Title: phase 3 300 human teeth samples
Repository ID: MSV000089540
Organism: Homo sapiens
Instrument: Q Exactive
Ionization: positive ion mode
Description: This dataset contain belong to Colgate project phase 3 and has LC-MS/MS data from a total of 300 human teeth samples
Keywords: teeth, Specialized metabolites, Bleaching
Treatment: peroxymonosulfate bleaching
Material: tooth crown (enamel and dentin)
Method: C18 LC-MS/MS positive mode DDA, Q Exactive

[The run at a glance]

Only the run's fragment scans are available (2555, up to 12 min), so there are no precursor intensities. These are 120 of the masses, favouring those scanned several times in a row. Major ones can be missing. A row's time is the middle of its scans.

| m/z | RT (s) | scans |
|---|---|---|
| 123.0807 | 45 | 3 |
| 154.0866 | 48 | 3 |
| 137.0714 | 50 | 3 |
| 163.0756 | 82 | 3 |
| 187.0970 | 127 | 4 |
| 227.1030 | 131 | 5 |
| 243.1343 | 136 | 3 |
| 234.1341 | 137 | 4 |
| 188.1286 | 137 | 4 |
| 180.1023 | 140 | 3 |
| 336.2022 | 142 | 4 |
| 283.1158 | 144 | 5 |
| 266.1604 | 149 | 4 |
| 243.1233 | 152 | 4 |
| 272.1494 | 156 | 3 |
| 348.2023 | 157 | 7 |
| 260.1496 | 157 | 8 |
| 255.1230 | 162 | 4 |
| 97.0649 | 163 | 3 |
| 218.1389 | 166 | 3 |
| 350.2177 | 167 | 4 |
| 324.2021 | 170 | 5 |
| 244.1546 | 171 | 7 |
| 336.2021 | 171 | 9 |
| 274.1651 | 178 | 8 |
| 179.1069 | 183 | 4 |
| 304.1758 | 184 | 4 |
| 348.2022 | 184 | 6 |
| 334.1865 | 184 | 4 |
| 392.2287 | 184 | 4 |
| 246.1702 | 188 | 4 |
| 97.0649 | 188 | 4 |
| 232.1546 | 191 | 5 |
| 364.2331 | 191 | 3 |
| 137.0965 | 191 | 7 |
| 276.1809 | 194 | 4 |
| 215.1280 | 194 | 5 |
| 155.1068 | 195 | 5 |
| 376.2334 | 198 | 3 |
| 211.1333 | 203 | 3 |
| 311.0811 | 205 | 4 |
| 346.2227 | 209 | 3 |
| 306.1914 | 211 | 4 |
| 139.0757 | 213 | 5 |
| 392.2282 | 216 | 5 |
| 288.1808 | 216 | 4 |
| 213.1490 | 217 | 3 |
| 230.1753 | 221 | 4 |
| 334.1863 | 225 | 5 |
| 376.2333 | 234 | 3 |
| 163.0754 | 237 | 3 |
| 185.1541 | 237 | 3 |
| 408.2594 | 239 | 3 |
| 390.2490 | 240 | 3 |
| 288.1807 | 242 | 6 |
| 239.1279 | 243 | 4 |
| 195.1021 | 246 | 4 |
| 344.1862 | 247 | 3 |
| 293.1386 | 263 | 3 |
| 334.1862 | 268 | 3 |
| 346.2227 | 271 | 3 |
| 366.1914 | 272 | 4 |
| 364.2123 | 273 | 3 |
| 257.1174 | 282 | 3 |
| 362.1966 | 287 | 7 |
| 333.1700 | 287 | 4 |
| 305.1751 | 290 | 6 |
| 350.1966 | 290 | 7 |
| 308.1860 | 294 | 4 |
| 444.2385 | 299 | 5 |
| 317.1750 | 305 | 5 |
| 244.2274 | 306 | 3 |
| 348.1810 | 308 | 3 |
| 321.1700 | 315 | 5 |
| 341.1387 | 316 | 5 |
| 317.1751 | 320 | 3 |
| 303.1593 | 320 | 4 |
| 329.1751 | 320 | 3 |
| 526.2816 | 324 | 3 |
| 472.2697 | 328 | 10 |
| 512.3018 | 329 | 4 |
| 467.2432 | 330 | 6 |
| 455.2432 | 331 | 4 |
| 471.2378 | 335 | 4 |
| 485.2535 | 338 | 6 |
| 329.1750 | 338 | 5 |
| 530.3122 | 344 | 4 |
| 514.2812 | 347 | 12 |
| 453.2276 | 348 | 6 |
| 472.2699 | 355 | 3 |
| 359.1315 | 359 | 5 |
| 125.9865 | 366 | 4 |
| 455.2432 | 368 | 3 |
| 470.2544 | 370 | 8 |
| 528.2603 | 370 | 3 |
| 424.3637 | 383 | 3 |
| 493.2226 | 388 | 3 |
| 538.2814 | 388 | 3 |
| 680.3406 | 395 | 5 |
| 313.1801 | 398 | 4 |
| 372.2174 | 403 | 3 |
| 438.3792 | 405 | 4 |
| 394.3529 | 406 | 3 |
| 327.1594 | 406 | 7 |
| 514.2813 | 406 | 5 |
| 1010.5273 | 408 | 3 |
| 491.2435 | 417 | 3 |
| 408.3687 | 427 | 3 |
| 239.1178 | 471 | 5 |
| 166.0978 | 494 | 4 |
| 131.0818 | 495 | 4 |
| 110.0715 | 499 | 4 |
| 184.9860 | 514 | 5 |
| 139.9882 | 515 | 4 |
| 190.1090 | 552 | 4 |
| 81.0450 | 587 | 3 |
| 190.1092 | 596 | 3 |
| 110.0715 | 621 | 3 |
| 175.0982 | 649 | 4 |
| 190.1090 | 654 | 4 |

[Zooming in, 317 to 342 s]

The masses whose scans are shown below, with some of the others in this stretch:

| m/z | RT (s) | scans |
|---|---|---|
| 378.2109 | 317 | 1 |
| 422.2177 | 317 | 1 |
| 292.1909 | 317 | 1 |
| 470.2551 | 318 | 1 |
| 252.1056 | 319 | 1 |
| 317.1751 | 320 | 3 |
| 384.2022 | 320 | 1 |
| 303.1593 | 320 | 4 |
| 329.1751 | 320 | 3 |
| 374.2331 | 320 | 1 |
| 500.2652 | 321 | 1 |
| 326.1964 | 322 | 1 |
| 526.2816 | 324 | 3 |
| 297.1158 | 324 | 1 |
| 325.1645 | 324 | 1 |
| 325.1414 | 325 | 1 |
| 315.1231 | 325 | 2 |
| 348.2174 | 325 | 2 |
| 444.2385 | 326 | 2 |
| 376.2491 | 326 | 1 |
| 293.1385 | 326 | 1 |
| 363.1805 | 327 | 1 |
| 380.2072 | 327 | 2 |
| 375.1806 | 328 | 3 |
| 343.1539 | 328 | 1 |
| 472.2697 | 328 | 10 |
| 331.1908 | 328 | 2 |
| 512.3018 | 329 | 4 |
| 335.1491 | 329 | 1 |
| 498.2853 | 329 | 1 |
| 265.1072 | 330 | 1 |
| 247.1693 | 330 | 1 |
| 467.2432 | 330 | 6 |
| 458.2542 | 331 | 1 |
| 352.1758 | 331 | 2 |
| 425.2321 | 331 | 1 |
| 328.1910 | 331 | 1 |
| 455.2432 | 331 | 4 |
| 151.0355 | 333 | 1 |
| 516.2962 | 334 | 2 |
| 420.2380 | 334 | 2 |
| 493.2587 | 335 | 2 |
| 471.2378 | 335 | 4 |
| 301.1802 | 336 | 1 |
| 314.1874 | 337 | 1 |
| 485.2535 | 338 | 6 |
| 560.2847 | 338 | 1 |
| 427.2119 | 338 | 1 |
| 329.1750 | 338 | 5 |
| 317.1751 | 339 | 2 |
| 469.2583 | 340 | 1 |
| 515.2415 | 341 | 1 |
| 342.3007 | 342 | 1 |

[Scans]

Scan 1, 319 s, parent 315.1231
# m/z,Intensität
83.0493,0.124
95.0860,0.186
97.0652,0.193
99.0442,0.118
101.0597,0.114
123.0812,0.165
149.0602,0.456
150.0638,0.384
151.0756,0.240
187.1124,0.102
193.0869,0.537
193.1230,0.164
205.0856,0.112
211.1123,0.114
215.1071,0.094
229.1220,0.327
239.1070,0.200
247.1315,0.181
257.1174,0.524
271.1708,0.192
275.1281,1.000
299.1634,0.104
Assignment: Likely formula C18H18O5 ([M+H]+, ion C18H19O5+). Estimated probability 0.83.
Assigned peaks:
- 257.1174: C16H17O3+ (loss of C2H2O2)
- 239.1070: C16H15O2+ (loss of C2H4O3)
- 229.1220: C15H17O2+ (loss of C3H2O3)
- 215.1071: C14H15O2+ (loss of C4H4O3)
- 211.1123: C15H15O+ (loss of C3H4O4)
- 205.0856: C12H13O3+ (loss of C6H6O2)
- 193.0869: C11H13O3+ (loss of C7H6O2)
- 187.1124: C13H15O+ (loss of C5H4O4)
- 151.0756: C9H11O2+ (loss of C9H8O3)
- 149.0602: C9H9O2+ (loss of C9H10O3)
- 101.0597: C5H9O2+
- 99.0442: C5H7O2+
- 97.0652: C6H9O+
- 95.0860: C7H11+
- 83.0493: C5H7O+

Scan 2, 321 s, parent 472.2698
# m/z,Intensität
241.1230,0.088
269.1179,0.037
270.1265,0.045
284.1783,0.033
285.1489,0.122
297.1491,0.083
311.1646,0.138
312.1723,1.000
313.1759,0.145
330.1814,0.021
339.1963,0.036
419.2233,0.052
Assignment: Likely formula C27H34O6 ([M+NH4]+, ion C27H38NO6+). Estimated probability 0.88.
Assigned peaks:
- 419.2233: C27H31O4+ (loss of 2 H2O + NH3)
- 312.1723: C20H24O3+•
- 311.1646: C20H23O3+ (loss of C7H15NO3)
- 297.1491: C19H21O3+ (loss of C8H17NO3)
- 285.1489: C18H21O3+ (loss of C9H17NO3)
- 241.1230: C16H17O2+

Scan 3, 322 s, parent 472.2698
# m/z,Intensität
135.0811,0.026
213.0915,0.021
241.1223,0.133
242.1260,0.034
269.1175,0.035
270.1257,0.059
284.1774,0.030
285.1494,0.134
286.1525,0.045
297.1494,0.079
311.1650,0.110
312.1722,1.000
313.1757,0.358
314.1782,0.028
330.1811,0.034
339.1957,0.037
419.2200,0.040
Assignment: Likely formula C27H34O6 ([M+NH4]+, ion C27H38NO6+). Estimated probability 0.88.
Assigned peaks:
- 312.1722: C20H24O3+•
- 311.1650: C20H23O3+ (loss of C7H15NO3)
- 297.1494: C19H21O3+ (loss of C8H17NO3)
- 285.1494: C18H21O3+ (loss of C9H17NO3)
- 241.1223: C16H17O2+

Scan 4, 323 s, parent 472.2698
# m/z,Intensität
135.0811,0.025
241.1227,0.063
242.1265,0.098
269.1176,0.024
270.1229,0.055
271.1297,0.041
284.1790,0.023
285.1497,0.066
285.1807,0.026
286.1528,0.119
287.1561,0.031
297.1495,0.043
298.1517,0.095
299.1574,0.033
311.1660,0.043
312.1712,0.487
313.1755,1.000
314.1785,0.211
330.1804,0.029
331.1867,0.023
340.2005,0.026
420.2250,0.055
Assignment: Best ion formula, uncertain: C27H38NO6+. This scan alone may not settle the call. Much of the strong signal is not assigned to this ion.

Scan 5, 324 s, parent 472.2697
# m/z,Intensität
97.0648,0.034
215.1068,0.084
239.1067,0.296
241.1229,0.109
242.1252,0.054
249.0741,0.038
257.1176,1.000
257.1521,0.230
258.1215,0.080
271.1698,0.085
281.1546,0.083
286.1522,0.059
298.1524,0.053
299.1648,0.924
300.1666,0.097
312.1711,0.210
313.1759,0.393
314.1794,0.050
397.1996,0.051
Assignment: Likely formula C27H34O6 ([M+NH4]+, ion C27H38NO6+). Estimated probability 0.74.
Assigned peaks:
- 299.1648: C19H23O3+ (loss of C8H15NO3)
- 281.1546: C19H21O2+ (loss of C8H17NO4)
- 271.1698: C18H23O2+
- 257.1176: C16H17O3+
- 241.1229: C16H17O2+
- 239.1067: C16H15O2+
- 215.1068: C14H15O2+

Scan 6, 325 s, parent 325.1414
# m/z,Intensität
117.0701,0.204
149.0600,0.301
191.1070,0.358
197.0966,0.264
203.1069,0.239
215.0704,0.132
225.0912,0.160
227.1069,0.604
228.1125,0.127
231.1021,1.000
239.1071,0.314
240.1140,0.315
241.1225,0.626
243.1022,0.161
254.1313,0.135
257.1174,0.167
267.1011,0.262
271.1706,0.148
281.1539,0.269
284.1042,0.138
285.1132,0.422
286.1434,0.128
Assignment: The ion is C18H22NaO4+. Another ion of the same compound would help confirm this. Estimated probability 0.96.
Assigned peaks:
- 257.1174: C16H17O3+ (loss of C2H5NaO)
- 254.1313: C17H18O2+•
- 243.1022: C15H15O3+ (loss of C3H7NaO)
- 241.1225: C16H17O2+ (loss of C2H5NaO2)
- 240.1140: C16H16O2+•
- 239.1071: C16H15O2+
- 231.1021: C14H15O3+ (loss of C4H7NaO)
- 227.1069: C15H15O2+ (loss of C3H7NaO2)
- 225.0912: C15H13O2+
- 215.0704: C13H11O3+ (loss of C5H11NaO)
- 203.1069: C13H15O2+ (loss of C5H7NaO2)
- 197.0966: C14H13O+ (loss of C4H9NaO3)
- 191.1070: C12H15O2+ (loss of C6H7NaO2)
- 149.0600: C9H9O2+ (loss of C9H13NaO2)
- 117.0701: C9H9+

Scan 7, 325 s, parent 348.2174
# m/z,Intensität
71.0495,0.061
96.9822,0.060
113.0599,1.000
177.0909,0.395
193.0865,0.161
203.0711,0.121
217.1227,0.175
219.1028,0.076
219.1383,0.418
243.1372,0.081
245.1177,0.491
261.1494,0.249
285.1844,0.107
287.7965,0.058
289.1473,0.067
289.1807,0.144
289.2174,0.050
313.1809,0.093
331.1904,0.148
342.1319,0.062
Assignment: Likely formula C20H26O4 ([M+NH4]+, ion C20H30NO4+). Estimated probability 0.97.
Assigned peaks:
- 331.1904: C20H27O4+ (loss of NH3)
- 313.1809: C20H25O3+ (loss of H2O + NH3)
- 289.2174: C19H29O2+ (loss of CHNO2)
- 289.1807: C18H25O3+ (loss of C2H5NO)
- 285.1844: C19H25O2+ (loss of CH5NO2)
- 261.1494: C16H21O3+ (loss of C4H9NO)
- 245.1177: C15H17O3+ (loss of C5H13NO)
- 219.1383: C14H19O2+ (loss of C6H11NO2)
- 219.1028: C13H15O3+ (loss of C7H15NO)
- 217.1227: C14H17O2+ (loss of C6H13NO2)
- 203.0711: C12H11O3+ (loss of C8H19NO)
- 193.0865: C11H13O3+ (loss of C9H17NO)
- 177.0909: C11H13O2+ (loss of C9H17NO2)
- 113.0599: C6H9O2+
- 71.0495: C4H7O+

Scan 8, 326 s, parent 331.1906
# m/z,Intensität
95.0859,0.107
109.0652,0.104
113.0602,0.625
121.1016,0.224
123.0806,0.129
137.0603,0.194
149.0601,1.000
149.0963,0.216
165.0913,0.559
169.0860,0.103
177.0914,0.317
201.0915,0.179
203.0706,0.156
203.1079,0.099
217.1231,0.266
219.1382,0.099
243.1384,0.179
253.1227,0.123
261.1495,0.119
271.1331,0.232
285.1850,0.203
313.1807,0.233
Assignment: Appears at about the same time as scan 7, and together they fit one molecule, C20H26O4, as [M+NH4]+ there and [M+H]+ here. So this ion is probably C20H27O4+.
Assigned peaks:
- 313.1807: C20H25O3+ (loss of H2O)
- 285.1850: C19H25O2+ (loss of CH2O2)
- 271.1331: C17H19O3+ (loss of C3H8O)
- 261.1495: C16H21O3+ (loss of C4H6O)
- 253.1227: C17H17O2+
- 243.1384: C16H19O2+ (loss of C4H8O2)
- 219.1382: C14H19O2+ (loss of C6H8O2)
- 217.1231: C14H17O2+ (loss of C6H10O2)
- 203.1079: C13H15O2+ (loss of C7H12O2)
- 203.0706: C12H11O3+ (loss of C8H16O)
- 201.0915: C13H13O2+ (loss of C7H14O2)
- 177.0914: C11H13O2+ (loss of C9H14O2)
- 169.0860: C9H13O3+ (loss of C11H14O)
- 165.0913: C10H13O2+ (loss of C10H14O2)
- 149.0963: C10H13O+ (loss of C10H14O3)
- 149.0601: C9H9O2+ (loss of C11H18O2)
- 137.0603: C8H9O2+ (loss of C12H18O2)
- 121.1016: C9H13+
- 113.0602: C6H9O2+
- 109.0652: C7H9O+
- 95.0859: C7H11+

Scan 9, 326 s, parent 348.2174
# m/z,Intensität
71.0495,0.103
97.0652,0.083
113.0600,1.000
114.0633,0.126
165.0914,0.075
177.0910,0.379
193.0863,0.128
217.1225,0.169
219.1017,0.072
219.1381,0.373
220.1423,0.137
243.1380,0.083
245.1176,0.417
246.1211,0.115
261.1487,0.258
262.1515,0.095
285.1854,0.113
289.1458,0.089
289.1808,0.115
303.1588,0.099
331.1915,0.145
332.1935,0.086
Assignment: Likely formula C20H26O4 ([M+NH4]+, ion C20H30NO4+). Estimated probability 0.97.
Assigned peaks:
- 331.1915: C20H27O4+ (loss of NH3)
- 303.1588: C18H23O4+ (loss of C2H7N)
- 289.1808: C18H25O3+ (loss of C2H5NO)
- 285.1854: C19H25O2+ (loss of CH5NO2)
- 261.1487: C16H21O3+ (loss of C4H9NO)
- 245.1176: C15H17O3+ (loss of C5H13NO)
- 243.1380: C16H19O2+ (loss of C4H11NO2)
- 219.1381: C14H19O2+ (loss of C6H11NO2)
- 219.1017: C13H15O3+ (loss of C7H15NO)
- 217.1225: C14H17O2+ (loss of C6H13NO2)
- 193.0863: C11H13O3+ (loss of C9H17NO)
- 177.0910: C11H13O2+ (loss of C9H17NO2)
- 165.0914: C10H13O2+ (loss of C10H17NO2)
- 113.0600: C6H9O2+
- 97.0652: C6H9O+
- 71.0495: C4H7O+

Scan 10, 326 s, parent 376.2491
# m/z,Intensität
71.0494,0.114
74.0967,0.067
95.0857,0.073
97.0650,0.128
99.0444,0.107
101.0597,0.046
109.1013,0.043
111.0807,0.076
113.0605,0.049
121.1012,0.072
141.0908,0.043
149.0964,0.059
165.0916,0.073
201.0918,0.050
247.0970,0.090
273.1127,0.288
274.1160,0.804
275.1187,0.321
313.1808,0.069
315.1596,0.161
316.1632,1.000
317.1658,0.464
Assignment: By mass alone: 149.0964 C10H13O+, 121.1012 C9H13+, 111.0807 C7H11O+, 99.0444 C5H7O2+, 97.0650 C6H9O+, 95.0857 C7H11+, 74.0967 C4H12N+, 71.0494 C4H7O+. No confident formula. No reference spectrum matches.

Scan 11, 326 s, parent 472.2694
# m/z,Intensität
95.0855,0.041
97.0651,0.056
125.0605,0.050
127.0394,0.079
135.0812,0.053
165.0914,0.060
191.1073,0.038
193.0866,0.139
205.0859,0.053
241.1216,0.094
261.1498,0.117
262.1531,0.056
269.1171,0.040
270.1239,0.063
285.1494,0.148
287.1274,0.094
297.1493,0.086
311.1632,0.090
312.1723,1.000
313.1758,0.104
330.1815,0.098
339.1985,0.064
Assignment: Likely formula C27H34O6 ([M+NH4]+, ion C27H38NO6+). Estimated probability 0.84.
Assigned peaks:
- 312.1723: C20H24O3+•
- 297.1493: C19H21O3+ (loss of C8H17NO3)
- 287.1274: C17H19O4+ (loss of C10H19NO2)
- 285.1494: C18H21O3+ (loss of C9H17NO3)
- 261.1498: C16H21O3+
- 205.0859: C12H13O3+
- 193.0866: C11H13O3+
- 165.0914: C10H13O2+
- 135.0812: C9H11O+
- 127.0394: C6H7O3+
- 125.0605: C7H9O2+
- 97.0651: C6H9O+
- 95.0855: C7H11+

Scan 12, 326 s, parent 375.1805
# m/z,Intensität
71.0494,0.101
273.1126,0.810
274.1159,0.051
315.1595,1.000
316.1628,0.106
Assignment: Likely formula C21H26O6 ([M+H]+, ion C21H27O6+). Estimated probability 0.99.
Assigned peaks:
- 315.1595: C19H23O4+ (loss of C2H4O2)
- 273.1126: C16H17O4+ (loss of C5H10O2)
- 71.0494: C4H7O+

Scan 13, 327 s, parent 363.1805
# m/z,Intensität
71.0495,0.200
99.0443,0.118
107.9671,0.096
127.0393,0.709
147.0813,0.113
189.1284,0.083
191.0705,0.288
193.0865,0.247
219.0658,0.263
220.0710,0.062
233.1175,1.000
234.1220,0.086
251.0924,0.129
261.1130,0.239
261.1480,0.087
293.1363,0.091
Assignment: Likely formula C20H26O6 ([M+H]+, ion C20H27O6+). Estimated probability 0.95.
Assigned peaks:
- 261.1480: C16H21O3+ (loss of C4H6O3)
- 261.1130: C15H17O4+ (loss of C5H10O2)
- 251.0924: C13H15O5+ (loss of C7H12O)
- 233.1175: C14H17O3+ (loss of C6H10O3)
- 219.0658: C12H11O4+ (loss of C8H16O2)
- 193.0865: C11H13O3+ (loss of C9H14O3)
- 191.0705: C11H11O3+ (loss of C9H16O3)
- 189.1284: C13H17O+ (loss of C7H10O5)
- 147.0813: C10H11O+
- 127.0393: C6H7O3+
- 99.0443: C5H7O2+
- 71.0495: C4H7O+

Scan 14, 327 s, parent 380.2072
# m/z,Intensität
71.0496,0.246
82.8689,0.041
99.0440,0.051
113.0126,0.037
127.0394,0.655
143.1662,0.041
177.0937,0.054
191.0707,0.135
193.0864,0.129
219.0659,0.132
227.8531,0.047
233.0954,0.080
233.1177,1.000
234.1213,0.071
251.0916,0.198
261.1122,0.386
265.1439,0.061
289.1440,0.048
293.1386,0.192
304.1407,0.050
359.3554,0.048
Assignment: Comes out with scan 13, and the two masses fit one molecule, C20H26O6, as [M+H]+ there and [M+NH4]+ here. The ion is then C20H30NO6+.
Assigned peaks:
- 293.1386: C16H21O5+ (loss of C4H9NO)
- 289.1440: C17H21O4+ (loss of C3H9NO2)
- 265.1439: C15H21O4+ (loss of C5H9NO2)
- 261.1122: C15H17O4+ (loss of C5H13NO2)
- 251.0916: C13H15O5+ (loss of C7H15NO)
- 233.1177: C14H17O3+ (loss of C6H13NO3)
- 219.0659: C12H11O4+ (loss of C8H19NO2)
- 193.0864: C11H13O3+ (loss of C9H17NO3)
- 191.0707: C11H11O3+ (loss of C9H19NO3)
- 127.0394: C6H7O3+
- 99.0440: C5H7O2+
- 71.0496: C4H7O+

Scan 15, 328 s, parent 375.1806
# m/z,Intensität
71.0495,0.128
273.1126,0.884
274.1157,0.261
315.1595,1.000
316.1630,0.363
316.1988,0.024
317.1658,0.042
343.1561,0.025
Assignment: Likely formula C21H26O6 ([M+H]+, ion C21H27O6+). Estimated probability 0.99.
Assigned peaks:
- 315.1595: C19H23O4+ (loss of C2H4O2)
- 273.1126: C16H17O4+ (loss of C5H10O2)
- 71.0495: C4H7O+

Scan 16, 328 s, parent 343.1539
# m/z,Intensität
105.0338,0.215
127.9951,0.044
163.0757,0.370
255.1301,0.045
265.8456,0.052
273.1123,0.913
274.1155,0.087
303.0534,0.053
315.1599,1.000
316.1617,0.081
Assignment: [M+H]+ of C20H22O5; probably Di(propylene glycol) dibenzoate, CC(COCC(C)OC(=O)c1ccccc1)OC(=O)c1ccccc1 or a near isomer. Estimated probability 0.78.
Structure candidates for C20H22O5 [M+H]+, most likely first:
- Di(propylene glycol) dibenzoate, CC(COCC(C)OC(=O)c1ccccc1)OC(=O)c1ccccc1, p=0.28
- 2-(2-benzoyloxypropoxy)propyl benzoate, CC(COC(=O)c1ccccc1)OCC(C)OC(=O)c1ccccc1, p=0.13
- 3-(3-benzoyloxypropoxy)propyl benzoate, O=C(OCCCOCCCOC(=O)c1ccccc1)c1ccccc1, p=0.06
- something else, p=0.53
Assigned peaks:
- 315.1599: C19H23O4+ (loss of CO)
- 273.1123: C16H17O4+ (loss of C4H6O)
- 163.0757: C10H11O2+ (loss of C10H12O3)
- 105.0338: C7H5O+

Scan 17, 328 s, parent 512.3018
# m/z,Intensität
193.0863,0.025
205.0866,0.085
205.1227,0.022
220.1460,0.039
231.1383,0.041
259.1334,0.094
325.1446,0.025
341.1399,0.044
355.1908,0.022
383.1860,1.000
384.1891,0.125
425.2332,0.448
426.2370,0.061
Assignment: Best ion formula, uncertain: C30H42NO6+. Another ion of the same compound would help confirm this. Estimated probability 0.59.
Assigned peaks:
- 425.2332: C26H33O5+ (loss of C4H9NO)
- 383.1860: C23H27O5+ (loss of C7H15NO)
- 341.1399: C20H21O5+ (loss of C10H21NO)
- 259.1334: C16H19O3+
- 231.1383: C15H19O2+
- 205.0866: C12H13O3+

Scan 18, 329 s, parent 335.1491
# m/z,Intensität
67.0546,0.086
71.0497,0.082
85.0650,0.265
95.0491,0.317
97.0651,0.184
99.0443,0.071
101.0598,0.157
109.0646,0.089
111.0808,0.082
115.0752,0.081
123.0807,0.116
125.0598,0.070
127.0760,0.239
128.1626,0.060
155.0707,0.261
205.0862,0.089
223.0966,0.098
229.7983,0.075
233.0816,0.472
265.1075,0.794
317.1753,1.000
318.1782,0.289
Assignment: Best ion formula, uncertain: C18H23O6+. Another ion of the same compound would help confirm this. Estimated probability 0.76.
Assigned peaks:
- 265.1075: C14H17O5+ (loss of C4H6O)
- 233.0816: C13H13O4+ (loss of C5H10O2)
- 223.0966: C12H15O4+ (loss of C6H8O2)
- 205.0862: C12H13O3+ (loss of C6H10O3)
- 155.0707: C8H11O3+ (loss of C10H12O3)
- 127.0760: C7H11O2+
- 125.0598: C7H9O2+
- 115.0752: C6H11O2+
- 111.0808: C7H11O+
- 109.0646: C7H9O+
- 101.0598: C5H9O2+
- 99.0443: C5H7O2+
- 97.0651: C6H9O+
- 95.0491: C6H7O+
- 85.0650: C5H9O+
- 71.0497: C4H7O+
- 67.0546: C5H7+

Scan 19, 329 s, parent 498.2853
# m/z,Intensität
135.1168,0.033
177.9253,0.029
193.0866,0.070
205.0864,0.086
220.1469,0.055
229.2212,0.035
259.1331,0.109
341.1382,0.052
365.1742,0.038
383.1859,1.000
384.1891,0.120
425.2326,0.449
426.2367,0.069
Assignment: Best ion formula, uncertain: C29H40NO6+. Estimated probability 0.62.
Assigned peaks:
- 425.2326: C26H33O5+ (loss of C3H7NO)
- 383.1859: C23H27O5+ (loss of C6H13NO)
- 341.1382: C20H21O5+ (loss of C9H19NO)
- 259.1331: C16H19O3+
- 205.0864: C12H13O3+
- 193.0866: C11H13O3+

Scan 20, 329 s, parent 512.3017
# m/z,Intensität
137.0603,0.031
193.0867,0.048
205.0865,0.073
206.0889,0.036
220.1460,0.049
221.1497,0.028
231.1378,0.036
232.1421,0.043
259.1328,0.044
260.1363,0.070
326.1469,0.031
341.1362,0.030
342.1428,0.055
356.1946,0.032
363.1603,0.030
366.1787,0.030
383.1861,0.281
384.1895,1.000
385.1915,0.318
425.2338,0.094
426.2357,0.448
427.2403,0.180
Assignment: Best ion formula, uncertain: C30H42NO6+. Another ion of the same compound would help confirm this.

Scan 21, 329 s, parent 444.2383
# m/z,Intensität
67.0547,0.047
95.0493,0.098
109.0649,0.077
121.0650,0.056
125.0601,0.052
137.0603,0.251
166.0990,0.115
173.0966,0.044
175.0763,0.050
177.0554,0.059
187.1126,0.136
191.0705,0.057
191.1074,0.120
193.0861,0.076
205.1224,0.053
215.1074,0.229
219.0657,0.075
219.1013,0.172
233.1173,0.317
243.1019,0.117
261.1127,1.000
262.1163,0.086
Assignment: Likely formula C25H30O6 ([M+NH4]+, ion C25H34NO6+). Estimated probability 0.85.
Assigned peaks:
- 261.1127: C15H17O4+ (loss of C10H17NO2)
- 243.1019: C15H15O3+
- 233.1173: C14H17O3+
- 219.1013: C13H15O3+
- 219.0657: C12H11O4+
- 215.1074: C14H15O2+
- 205.1224: C13H17O2+
- 193.0861: C11H13O3+
- 191.1074: C12H15O2+
- 191.0705: C11H11O3+
- 187.1126: C13H15O+
- 177.0554: C10H9O3+
- 175.0763: C11H11O2+
- 173.0966: C12H13O+
- 166.0990: C10H14O2+•
- 137.0603: C8H9O2+
- 125.0601: C7H9O2+
- 121.0650: C8H9O+
- 109.0649: C7H9O+
- 95.0493: C6H7O+
- 67.0547: C5H7+

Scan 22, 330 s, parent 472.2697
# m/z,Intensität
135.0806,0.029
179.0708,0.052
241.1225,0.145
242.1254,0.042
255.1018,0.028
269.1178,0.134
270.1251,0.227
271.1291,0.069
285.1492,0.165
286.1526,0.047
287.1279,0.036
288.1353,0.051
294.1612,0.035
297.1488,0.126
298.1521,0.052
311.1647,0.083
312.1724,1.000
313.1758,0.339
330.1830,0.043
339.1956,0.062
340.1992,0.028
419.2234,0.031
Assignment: Likely formula C27H34O6 ([M+NH4]+, ion C27H38NO6+). Estimated probability 0.87.
Assigned peaks:
- 339.1956: C22H27O3+ (loss of C5H11NO3)
- 312.1724: C20H24O3+•
- 311.1647: C20H23O3+ (loss of C7H15NO3)
- 297.1488: C19H21O3+ (loss of C8H17NO3)
- 285.1492: C18H21O3+ (loss of C9H17NO3)
- 270.1251: C17H18O3+•
- 269.1178: C17H17O3+
- 241.1225: C16H17O2+
- 179.0708: C10H11O3+

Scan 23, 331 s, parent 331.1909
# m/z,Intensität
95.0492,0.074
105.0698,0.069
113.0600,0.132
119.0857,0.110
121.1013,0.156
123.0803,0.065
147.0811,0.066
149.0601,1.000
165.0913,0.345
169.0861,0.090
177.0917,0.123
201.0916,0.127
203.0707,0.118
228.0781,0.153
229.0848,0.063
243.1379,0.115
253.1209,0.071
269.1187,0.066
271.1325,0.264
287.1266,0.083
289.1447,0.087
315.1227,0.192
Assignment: Appears at about the same time as scan 7, and together they fit one molecule, C20H26O4, as [M+NH4]+ there and [M+H]+ here. That would make the ion C20H27O4+.
Assigned peaks:
- 289.1447: C17H21O4+ (loss of C3H6)
- 271.1325: C17H19O3+ (loss of C3H8O)
- 269.1187: C17H17O3+
- 243.1379: C16H19O2+ (loss of C4H8O2)
- 228.0781: C14H12O3+•
- 203.0707: C12H11O3+ (loss of C8H16O)
- 201.0916: C13H13O2+ (loss of C7H14O2)
- 177.0917: C11H13O2+ (loss of C9H14O2)
- 169.0861: C9H13O3+ (loss of C11H14O)
- 165.0913: C10H13O2+ (loss of C10H14O2)
- 149.0601: C9H9O2+ (loss of C11H18O2)
- 147.0811: C10H11O+ (loss of C10H16O3)
- 121.1013: C9H13+
- 119.0857: C9H11+
- 113.0600: C6H9O2+
- 105.0698: C8H9+
- 95.0492: C6H7O+

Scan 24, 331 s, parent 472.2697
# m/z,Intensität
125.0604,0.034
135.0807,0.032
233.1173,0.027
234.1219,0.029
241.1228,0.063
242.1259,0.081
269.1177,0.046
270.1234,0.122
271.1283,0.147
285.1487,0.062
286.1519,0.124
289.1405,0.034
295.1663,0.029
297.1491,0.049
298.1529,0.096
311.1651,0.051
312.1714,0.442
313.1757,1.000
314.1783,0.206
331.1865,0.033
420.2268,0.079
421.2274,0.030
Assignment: Best ion formula, uncertain: C27H38NO6+. Another ion of the same compound would help confirm this. Much of the strong signal is not assigned to this ion.

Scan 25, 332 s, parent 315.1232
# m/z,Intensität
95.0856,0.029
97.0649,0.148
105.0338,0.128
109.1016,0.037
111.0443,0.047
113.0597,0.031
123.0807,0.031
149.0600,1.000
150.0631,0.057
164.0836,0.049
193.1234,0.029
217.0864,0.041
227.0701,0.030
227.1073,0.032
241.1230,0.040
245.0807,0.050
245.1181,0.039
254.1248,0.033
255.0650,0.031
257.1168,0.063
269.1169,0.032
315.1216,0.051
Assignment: The ion is C18H19O5+. Estimated probability 0.96.
Assigned peaks:
- 315.1216: C18H19O5+ precursor
- 257.1168: C16H17O3+ (loss of C2H2O2)
- 245.0807: C14H13O4+ (loss of C4H6O)
- 217.0864: C13H13O3+ (loss of C5H6O2)
- 149.0600: C9H9O2+ (loss of C9H10O3)
- 111.0443: C6H7O2+
- 105.0338: C7H5O+
- 97.0649: C6H9O+

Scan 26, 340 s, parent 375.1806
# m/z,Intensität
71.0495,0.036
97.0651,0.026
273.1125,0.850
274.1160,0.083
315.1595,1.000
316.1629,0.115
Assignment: Likely formula C21H26O6 ([M+H]+, ion C21H27O6+). Estimated probability 0.99.
Assigned peaks:
- 315.1595: C19H23O4+ (loss of C2H4O2)
- 273.1125: C16H17O4+ (loss of C5H10O2)

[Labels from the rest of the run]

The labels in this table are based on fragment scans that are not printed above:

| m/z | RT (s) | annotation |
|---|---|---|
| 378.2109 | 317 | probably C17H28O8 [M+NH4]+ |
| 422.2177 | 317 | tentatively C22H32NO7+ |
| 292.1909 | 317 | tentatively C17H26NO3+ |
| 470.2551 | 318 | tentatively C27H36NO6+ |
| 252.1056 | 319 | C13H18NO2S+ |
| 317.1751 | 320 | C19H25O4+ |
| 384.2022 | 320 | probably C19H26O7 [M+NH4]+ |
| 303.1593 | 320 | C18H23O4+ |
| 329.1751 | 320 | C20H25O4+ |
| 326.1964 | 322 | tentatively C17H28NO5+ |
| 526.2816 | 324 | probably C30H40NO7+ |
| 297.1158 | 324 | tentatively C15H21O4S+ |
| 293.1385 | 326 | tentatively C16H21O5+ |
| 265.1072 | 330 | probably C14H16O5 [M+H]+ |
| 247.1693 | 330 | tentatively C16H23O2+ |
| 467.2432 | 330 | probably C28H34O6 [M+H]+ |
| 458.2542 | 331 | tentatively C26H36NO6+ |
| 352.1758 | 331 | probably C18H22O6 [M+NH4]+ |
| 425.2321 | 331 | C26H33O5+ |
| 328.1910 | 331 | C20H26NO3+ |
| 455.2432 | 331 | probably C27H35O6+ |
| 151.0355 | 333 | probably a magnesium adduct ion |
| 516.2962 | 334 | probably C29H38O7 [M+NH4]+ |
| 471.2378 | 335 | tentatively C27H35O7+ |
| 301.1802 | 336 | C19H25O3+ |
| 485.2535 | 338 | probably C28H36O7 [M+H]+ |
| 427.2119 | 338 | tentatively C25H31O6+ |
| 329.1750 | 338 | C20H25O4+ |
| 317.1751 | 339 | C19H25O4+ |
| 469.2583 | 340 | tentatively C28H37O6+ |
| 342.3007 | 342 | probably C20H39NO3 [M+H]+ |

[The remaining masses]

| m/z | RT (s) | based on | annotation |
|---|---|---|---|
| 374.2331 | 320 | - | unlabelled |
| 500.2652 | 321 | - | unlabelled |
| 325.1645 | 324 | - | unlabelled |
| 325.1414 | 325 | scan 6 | probably C18H22NaO4+ |
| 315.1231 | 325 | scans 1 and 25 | probably C18H18O5 [M+H]+ |
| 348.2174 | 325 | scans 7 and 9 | probably C20H26O4 [M+NH4]+ |
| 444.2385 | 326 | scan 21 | probably C25H30O6 [M+NH4]+ |
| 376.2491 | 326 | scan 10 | unlabelled |
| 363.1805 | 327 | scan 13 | probably C20H26O6 [M+H]+ |
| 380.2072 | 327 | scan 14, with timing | probably [M+NH4]+ of the molecule that gives 363.1805 (C20H26O6) |
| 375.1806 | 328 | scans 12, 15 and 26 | probably C21H26O6 [M+H]+ |
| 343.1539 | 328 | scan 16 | likely Di(propylene glycol) dibenzoate or an isomer, C20H22O5 [M+H]+, usually a lab contaminant |
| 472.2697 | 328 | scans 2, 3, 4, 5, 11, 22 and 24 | probably C27H34O6 [M+NH4]+ |
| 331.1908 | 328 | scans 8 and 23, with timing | probably [M+H]+ of the molecule that gives 348.2174 (C20H26O4) |
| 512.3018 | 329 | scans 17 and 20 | tentatively C30H42NO6+ |
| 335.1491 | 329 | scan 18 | tentatively C18H23O6+ |
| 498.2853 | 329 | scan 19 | tentatively C29H40NO6+ |
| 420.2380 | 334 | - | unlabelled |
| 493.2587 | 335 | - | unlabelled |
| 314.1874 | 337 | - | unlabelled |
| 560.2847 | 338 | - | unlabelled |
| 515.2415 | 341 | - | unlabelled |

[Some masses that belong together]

- At 325 s, 2 masses probably come from one molecule, C20H26O4: 348.2174 [M+NH4]+ and 331.1908 [M+H]+.
- At 327 s, 2 masses probably come from one molecule, C20H26O6: 363.1805 [M+H]+ and 380.2072 [M+NH4]+.